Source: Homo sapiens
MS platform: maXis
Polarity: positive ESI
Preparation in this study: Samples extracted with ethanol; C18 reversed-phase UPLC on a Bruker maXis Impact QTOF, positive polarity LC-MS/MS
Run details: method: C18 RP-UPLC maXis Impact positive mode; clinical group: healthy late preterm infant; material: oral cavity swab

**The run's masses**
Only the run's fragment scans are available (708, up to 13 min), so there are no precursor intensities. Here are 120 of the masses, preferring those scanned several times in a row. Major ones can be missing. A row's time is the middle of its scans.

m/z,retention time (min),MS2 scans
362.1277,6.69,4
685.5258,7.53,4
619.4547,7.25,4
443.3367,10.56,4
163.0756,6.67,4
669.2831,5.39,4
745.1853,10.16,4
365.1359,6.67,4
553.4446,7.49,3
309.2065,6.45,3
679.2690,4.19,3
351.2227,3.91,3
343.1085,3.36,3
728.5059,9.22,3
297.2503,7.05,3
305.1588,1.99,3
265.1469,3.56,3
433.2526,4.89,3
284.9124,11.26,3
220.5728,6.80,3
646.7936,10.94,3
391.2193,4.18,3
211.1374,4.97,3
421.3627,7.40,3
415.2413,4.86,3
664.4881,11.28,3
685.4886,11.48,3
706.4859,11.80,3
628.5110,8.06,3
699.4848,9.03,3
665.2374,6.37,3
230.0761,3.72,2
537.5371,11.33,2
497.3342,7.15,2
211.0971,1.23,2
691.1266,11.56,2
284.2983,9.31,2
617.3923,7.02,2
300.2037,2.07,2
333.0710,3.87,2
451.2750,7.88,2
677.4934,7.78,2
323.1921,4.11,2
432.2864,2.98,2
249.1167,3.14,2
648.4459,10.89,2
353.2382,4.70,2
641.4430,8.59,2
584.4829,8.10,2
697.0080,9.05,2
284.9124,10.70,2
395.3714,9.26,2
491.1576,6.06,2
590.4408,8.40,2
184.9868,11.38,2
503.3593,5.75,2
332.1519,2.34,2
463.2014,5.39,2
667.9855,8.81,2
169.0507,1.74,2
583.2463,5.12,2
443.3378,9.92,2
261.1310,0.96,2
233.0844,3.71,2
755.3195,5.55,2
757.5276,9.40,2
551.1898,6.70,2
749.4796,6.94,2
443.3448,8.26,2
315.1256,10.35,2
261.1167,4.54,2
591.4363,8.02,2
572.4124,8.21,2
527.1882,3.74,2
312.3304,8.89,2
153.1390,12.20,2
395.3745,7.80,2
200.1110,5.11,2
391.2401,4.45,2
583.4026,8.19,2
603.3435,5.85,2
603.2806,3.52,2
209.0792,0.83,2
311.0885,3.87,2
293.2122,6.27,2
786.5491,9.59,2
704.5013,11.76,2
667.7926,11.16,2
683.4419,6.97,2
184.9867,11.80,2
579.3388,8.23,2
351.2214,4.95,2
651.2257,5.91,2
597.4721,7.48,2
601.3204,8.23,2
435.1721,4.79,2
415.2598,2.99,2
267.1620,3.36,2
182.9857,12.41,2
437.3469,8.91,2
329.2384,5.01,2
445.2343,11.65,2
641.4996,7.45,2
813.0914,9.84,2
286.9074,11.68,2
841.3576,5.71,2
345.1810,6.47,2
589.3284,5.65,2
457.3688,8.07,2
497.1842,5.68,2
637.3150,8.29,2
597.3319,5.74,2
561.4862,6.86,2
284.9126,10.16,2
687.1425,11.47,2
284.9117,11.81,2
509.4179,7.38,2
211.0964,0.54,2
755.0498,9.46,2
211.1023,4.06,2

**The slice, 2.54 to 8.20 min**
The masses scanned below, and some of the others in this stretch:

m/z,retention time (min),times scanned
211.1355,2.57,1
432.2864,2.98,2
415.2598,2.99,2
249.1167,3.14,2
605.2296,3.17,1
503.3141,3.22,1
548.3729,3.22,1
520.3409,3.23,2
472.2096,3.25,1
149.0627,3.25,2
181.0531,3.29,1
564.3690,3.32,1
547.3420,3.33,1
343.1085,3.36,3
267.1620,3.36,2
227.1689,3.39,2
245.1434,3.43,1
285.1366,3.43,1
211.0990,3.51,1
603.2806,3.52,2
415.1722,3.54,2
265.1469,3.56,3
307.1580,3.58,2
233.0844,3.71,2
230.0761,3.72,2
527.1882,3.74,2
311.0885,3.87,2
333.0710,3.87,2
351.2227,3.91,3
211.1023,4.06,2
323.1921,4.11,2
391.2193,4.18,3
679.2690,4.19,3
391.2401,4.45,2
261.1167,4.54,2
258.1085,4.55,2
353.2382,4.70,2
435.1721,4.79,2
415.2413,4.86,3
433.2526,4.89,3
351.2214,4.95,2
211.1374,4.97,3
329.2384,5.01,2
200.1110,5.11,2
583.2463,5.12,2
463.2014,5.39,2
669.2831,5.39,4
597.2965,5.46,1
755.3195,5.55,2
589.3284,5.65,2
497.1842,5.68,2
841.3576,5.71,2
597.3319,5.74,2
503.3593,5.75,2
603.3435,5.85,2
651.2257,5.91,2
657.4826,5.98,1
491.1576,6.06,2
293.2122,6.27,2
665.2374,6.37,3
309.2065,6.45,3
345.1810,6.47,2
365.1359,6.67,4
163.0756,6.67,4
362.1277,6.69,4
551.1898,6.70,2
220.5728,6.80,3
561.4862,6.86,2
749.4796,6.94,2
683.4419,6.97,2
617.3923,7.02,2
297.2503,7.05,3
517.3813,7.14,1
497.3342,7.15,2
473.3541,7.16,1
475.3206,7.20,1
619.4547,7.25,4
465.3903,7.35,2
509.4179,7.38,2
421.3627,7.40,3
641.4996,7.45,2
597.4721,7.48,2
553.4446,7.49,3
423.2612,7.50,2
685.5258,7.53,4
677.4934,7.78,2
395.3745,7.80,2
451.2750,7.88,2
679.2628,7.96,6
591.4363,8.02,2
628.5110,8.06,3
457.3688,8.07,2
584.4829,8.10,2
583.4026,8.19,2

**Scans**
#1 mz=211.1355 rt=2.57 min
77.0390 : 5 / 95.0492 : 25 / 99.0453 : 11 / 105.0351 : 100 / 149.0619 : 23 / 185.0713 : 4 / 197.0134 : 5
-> C12H19O3+; most likely C12H18O3 as [M+H]+. No structure assigned. This scan alone may not settle the call.
Peak assignments: 77.0390: C6H5+; 95.0492: C6H7O+; 99.0453: C5H7O2+; 105.0351: C7H5O+
Structure candidates for C12H18O3 [M+H]+, most likely first: 2,2-diethoxyethoxybenzene, CCOC(COc1ccccc1)OCC, p=12%; something else, p=88%

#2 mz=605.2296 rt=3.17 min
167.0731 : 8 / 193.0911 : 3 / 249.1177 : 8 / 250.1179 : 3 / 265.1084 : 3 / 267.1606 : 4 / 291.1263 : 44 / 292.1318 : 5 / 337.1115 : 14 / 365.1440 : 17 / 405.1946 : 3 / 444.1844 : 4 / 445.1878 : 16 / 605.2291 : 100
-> Tentative composition C28H38NaO13+.
Peak assignments: 265.1084: C14H17O5+; 267.1606: C15H23O4+; 291.1263: C16H19O5+
Structure candidates for C28H38O13 [M+Na]+, most likely first: Lyoniresinol 9'-glucoside, COc1cc(C2c3c(cc(OC)c(O)c3OC)CC(CO)C2COC2OC(CO)C(O)C(O)C2O)cc(OC)c1O, p=20%; something else, p=80%

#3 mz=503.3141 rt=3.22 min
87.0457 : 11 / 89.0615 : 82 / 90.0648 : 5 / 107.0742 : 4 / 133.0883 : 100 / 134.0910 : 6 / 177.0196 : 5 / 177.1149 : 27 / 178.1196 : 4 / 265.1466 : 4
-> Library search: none. No confident formula. Small ions: 89.0615 C4H9O2+, 87.0457 C4H7O2+.

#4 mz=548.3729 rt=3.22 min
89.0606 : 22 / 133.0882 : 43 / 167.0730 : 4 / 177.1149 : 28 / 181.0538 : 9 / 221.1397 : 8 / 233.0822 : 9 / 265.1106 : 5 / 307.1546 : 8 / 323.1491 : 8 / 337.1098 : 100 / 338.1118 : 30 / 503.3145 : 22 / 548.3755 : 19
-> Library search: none. No confident formula. Precursor loses C2H7N to 503.3145. Small ions: 89.0606 C4H9O2+.

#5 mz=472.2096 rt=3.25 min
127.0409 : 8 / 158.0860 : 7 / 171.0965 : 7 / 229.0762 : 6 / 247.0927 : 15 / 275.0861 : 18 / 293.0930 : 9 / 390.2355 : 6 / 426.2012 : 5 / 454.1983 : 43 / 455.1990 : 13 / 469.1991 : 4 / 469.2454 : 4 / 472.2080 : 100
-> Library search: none. No confident formula. Precursor loses H2O to 454.1983, CH2O2 to 426.2012.

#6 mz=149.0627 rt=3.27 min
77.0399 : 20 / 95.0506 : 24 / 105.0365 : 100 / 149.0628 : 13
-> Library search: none. Candidate ion formulas, none certain: C6H13O2S+ 0.48.

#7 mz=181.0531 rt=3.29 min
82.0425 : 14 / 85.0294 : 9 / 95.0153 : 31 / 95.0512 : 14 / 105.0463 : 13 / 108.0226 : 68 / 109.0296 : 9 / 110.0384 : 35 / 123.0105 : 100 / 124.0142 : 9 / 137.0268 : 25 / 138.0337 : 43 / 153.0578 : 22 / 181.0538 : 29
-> Likely calcium adduct ion: CaC6H11N3O+.

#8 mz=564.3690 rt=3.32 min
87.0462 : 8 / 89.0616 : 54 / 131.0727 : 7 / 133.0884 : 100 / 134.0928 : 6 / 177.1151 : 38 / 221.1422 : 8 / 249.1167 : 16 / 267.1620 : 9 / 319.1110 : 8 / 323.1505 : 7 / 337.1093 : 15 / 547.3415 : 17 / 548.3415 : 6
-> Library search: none. No confident formula. Precursor loses NH3 to 547.3415. Small ions: 89.0616 C4H9O2+.

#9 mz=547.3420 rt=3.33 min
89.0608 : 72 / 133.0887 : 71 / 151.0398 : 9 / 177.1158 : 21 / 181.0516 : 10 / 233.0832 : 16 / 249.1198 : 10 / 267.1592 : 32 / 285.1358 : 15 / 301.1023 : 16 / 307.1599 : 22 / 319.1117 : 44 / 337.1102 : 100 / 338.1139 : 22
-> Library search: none. Candidate ion formulas, none certain: C27H51N2O7S+ 0.15. Small ions: 89.0608 C4H9O2+.

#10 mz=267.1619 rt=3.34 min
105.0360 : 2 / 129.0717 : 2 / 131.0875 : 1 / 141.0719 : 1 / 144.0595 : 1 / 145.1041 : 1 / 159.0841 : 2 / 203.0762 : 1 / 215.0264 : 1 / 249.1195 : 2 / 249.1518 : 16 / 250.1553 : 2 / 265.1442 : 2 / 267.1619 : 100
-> Tentative composition C15H23O4+. This scan alone may not settle the call.
Peak assignments: 129.0717: C10H9+; 131.0875: C10H11+; 141.0719: C11H9+; 249.1518: C15H21O3+; 267.1619: C15H23O4+ precursor

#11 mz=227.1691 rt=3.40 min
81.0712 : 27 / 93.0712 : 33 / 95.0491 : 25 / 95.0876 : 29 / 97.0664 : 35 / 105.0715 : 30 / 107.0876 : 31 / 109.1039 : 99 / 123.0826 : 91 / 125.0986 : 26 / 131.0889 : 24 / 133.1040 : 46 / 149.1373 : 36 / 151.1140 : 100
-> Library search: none. No confident formula.

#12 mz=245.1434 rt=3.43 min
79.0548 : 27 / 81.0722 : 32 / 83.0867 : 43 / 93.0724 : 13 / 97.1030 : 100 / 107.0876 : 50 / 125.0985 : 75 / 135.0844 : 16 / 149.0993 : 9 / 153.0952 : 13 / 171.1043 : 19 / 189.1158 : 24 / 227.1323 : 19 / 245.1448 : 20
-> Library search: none. No confident formula. Precursor loses H2O to 227.1323. Small ions: 107.0876 C8H11+, 97.1030 C7H13+, 83.0867 C6H11+.

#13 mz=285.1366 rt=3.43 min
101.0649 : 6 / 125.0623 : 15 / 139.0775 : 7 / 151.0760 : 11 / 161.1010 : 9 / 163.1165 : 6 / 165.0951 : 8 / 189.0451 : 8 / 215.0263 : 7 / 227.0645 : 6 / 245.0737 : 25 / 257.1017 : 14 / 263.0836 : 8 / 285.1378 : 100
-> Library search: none. No confident formula. Precursor loses C6H10O4 to 139.0775.

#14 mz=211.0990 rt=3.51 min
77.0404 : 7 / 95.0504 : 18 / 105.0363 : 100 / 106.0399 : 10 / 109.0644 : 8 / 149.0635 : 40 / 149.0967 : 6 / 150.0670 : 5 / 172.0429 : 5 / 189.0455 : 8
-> Ion formula C11H15O4+; adduct and structure open. This scan alone may not settle the call. Some main peaks are unassigned, so the spectrum may be mixed.

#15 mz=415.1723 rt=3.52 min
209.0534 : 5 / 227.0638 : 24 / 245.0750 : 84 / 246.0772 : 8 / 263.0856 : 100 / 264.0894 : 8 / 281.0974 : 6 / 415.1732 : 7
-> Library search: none. Candidate ion formulas, none certain: C19H31N2O4S2+ 0.09.

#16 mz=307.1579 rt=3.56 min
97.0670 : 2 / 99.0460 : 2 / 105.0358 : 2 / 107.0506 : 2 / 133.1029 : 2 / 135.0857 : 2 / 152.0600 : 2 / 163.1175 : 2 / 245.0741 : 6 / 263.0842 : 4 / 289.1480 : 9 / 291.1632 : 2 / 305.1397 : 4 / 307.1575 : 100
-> Tentative composition C17H23O5+. This scan alone may not settle the call.

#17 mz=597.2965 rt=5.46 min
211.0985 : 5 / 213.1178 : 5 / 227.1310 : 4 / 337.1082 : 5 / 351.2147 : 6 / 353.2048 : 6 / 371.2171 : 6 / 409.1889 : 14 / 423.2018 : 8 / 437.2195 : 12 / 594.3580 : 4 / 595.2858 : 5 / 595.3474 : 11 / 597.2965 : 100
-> Tentative composition C28H46NaO12+.
Peak assignments: 211.0985: C11H15O4+; 337.1082: C11H22NaO10+; 371.2171: C21H32NaO4+

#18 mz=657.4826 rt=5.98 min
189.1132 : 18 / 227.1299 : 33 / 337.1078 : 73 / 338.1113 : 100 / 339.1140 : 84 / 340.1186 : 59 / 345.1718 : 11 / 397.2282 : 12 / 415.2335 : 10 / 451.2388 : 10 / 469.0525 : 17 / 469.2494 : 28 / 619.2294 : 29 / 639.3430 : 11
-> Tentative composition C33H69O12+. The call may need more than this one scan.

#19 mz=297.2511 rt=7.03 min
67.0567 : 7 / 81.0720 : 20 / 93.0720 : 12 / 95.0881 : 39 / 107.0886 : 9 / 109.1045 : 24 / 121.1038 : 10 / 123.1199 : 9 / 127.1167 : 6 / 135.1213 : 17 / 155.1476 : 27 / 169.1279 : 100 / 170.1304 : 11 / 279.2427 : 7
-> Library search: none. No confident formula. Small ions: 93.0720 C7H9+.

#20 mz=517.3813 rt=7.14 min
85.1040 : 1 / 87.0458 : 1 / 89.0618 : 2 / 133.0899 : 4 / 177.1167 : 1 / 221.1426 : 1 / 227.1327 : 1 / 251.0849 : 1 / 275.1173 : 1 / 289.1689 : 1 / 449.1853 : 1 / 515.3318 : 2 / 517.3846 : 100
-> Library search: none. No confident formula. Small ions: 89.0618 C4H9O2+, 87.0458 C4H7O2+.

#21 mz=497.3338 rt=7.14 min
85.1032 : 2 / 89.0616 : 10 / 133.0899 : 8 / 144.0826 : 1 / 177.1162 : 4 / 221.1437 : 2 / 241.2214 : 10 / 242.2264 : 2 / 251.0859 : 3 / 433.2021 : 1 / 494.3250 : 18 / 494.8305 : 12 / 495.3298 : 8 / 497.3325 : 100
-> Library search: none. No confident formula. Small ions: 89.0616 C4H9O2+, 85.1032 C6H13+.

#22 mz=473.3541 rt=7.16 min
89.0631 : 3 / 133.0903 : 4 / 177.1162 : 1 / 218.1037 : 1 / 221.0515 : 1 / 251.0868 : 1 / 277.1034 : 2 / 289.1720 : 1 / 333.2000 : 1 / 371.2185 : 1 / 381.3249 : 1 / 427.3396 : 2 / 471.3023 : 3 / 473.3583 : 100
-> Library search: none. No confident formula.

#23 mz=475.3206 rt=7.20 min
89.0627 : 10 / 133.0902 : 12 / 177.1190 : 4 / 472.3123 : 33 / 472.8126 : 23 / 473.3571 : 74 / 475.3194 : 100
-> Tentative composition C27H43N2O5+. The call may need more than this one scan. Some main peaks are unassigned, so the spectrum may be mixed.

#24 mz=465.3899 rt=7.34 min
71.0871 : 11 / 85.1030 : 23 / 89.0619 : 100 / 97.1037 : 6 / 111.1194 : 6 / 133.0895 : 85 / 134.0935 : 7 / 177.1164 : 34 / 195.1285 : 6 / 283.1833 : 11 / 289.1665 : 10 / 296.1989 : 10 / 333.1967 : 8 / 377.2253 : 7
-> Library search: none. No confident formula. Small ions: 85.1030 C6H13+, 71.0871 C5H11+.

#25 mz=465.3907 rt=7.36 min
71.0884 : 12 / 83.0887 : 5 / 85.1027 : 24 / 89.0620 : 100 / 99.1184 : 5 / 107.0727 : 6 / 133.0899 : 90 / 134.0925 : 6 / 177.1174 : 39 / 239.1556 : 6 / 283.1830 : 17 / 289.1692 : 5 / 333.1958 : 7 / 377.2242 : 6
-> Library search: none. No confident formula. Small ions: 99.1184 C7H15+, 85.1027 C6H13+.

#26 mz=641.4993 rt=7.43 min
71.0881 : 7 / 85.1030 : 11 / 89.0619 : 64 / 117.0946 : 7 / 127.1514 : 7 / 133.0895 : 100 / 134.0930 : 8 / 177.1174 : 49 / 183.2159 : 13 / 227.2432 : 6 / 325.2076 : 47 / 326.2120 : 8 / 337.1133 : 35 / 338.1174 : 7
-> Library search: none. No confident formula. Small ions: 85.1030 C6H13+.

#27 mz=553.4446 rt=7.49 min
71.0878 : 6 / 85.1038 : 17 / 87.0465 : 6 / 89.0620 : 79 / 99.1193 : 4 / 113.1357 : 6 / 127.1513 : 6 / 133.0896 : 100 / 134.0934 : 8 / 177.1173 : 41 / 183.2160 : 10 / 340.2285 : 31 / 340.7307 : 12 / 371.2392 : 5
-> Tentative composition C28H61N2O8+. Another ion of the same compound would help confirm this. Some main peaks are unassigned, so the spectrum may be mixed.

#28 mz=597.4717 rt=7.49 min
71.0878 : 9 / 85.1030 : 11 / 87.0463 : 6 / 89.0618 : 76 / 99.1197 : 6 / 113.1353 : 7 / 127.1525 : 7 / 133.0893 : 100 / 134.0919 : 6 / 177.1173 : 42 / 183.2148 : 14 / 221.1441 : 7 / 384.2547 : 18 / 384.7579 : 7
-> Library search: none. No confident formula. Small ions: 89.0618 C4H9O2+, 85.1030 C6H13+.

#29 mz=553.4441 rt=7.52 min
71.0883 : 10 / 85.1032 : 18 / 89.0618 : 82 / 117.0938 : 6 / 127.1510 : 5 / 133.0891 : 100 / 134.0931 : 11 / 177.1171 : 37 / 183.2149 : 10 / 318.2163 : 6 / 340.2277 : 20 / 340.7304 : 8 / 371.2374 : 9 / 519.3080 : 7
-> Tentative composition C28H61N2O8+. Another ion of the same compound would help confirm this.
Peak assignments: 85.1032: C6H13+; 371.2374: C15H35N2O8+

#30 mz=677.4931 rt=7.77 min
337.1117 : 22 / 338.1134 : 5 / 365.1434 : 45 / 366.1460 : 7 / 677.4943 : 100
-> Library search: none. Candidate ion formulas, none certain: C40H70O6P+ 0.10.

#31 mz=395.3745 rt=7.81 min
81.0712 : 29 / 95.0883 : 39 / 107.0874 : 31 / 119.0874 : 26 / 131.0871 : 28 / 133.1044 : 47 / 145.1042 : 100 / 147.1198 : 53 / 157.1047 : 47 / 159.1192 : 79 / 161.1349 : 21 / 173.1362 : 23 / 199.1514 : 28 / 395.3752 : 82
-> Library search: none. No confident formula. Small ions: 107.0874 C8H11+, 81.0712 C6H9+.

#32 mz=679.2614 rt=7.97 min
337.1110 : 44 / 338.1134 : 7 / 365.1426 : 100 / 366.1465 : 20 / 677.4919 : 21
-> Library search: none. Candidate ion formulas, none certain: C33H43O15+ 0.25.

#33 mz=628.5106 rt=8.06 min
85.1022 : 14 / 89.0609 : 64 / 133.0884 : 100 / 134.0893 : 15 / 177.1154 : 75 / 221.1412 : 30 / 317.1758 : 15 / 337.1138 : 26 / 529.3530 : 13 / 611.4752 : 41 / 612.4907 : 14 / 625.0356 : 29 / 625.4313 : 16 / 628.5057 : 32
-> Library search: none. No confident formula. Small ions: 89.0609 C4H9O2+, 85.1022 C6H13+.

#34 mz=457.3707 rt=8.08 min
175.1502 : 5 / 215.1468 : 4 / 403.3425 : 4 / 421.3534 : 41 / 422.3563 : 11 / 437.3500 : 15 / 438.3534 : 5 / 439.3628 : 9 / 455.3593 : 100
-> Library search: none. Candidate ion formulas, none certain: C27H53O3S+ 0.27. Precursor loses 2 H2O to 421.3534.

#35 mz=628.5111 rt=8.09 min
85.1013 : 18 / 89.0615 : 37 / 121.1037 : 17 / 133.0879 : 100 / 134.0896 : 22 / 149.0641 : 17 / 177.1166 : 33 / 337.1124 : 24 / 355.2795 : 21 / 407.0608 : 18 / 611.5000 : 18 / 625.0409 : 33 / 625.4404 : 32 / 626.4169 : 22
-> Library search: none. No confident formula. Small ions: 89.0615 C4H9O2+, 85.1013 C6H13+.

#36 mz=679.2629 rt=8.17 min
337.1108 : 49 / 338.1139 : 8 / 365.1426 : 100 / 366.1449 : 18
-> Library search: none. Candidate ion formulas, none certain: C33H43O15+ 0.22.

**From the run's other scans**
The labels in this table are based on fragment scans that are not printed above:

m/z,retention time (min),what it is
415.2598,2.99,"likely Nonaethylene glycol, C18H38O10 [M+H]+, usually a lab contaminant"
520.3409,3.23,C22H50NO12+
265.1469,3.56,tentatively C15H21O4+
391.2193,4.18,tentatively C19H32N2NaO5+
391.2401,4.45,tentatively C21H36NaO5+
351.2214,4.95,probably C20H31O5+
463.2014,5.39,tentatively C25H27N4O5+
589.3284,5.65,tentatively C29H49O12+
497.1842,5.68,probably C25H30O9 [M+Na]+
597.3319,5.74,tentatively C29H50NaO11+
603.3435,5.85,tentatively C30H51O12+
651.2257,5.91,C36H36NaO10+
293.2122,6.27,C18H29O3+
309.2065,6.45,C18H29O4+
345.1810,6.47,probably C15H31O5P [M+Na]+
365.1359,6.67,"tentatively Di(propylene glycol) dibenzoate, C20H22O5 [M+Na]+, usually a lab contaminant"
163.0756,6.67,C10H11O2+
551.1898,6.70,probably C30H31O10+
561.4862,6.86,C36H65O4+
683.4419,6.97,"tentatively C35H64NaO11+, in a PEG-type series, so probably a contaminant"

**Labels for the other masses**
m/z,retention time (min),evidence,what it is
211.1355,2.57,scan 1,probably C12H18O3 [M+H]+
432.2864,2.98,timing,"probably [M+NH4]+ of the molecule that gives 415.2598 (likely Nonaethylene glycol), usually a lab contaminant"
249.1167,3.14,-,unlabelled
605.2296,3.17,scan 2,tentatively C28H38NaO13+
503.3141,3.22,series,"likely a PEG-type polymer or detergent, in a series with steps of C2H4O"
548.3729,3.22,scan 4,unlabelled
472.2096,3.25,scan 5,unlabelled
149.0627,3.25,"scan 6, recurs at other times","unlabelled (perhaps background, or a peak's tail)"
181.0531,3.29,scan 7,probably a calcium adduct ion
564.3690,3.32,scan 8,unlabelled
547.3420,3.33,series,"likely a PEG-type polymer or detergent, in a series with steps of C2H4O"
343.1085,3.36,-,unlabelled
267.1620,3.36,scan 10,tentatively C15H23O4+
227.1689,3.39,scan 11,unlabelled
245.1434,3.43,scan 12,unlabelled
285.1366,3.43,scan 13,unlabelled
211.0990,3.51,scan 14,probably C11H15O4+ (the spectrum may be mixed)
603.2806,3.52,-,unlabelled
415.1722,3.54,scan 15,unlabelled
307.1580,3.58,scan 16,tentatively C17H23O5+
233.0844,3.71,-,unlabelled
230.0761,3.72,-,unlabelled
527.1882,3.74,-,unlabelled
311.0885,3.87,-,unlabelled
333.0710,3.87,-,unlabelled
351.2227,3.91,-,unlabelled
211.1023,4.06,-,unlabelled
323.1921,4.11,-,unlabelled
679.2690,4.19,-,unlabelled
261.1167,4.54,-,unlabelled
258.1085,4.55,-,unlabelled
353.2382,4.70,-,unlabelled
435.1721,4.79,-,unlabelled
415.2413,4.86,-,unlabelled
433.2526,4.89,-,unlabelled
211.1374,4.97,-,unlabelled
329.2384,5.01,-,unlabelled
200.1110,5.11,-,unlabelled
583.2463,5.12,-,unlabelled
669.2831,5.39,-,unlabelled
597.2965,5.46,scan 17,tentatively C28H46NaO12+
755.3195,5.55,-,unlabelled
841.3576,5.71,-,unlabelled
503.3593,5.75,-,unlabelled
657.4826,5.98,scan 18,tentatively C33H69O12+
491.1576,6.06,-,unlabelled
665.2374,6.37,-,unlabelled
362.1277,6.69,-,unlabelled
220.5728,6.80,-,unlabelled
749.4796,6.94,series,"likely a PEG-type polymer or detergent, in a series with steps of C2H4O"
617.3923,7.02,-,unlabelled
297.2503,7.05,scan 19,unlabelled
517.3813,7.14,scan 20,unlabelled
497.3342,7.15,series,"likely a PEG-type polymer or detergent, in a series with steps of C2H4O"
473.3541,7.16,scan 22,unlabelled
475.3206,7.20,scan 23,tentatively C27H43N2O5+ (the spectrum may be mixed)
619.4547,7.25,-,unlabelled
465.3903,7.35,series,"likely a PEG-type polymer or detergent, in a series with steps of C2H4O"
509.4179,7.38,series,"likely a PEG-type polymer or detergent, in a series with steps of C2H4O"
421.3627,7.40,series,"likely a PEG-type polymer or detergent, in a series with steps of C2H4O"
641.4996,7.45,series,"likely a PEG-type polymer or detergent, in a series with steps of C2H4O"
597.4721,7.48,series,"likely a PEG-type polymer or detergent, in a series with steps of C2H4O"
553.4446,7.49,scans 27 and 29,tentatively C28H61N2O8+ (the spectrum may be mixed)
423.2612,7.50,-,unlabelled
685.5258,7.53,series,"likely a PEG-type polymer or detergent, in a series with steps of C2H4O"
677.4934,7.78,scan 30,unlabelled
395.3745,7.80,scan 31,unlabelled
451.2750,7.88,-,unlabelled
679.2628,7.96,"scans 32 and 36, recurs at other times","unlabelled (perhaps background, or a peak's tail)"
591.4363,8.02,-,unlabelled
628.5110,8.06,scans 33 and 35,unlabelled
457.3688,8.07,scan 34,unlabelled
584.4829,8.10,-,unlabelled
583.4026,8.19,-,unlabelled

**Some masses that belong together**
- At 2.99 min, 2 masses probably come from one molecule, likely Nonaethylene glycol (C18H38O10), usually a lab contaminant: 415.2598 [M+H]+ and 432.2864 [M+NH4]+.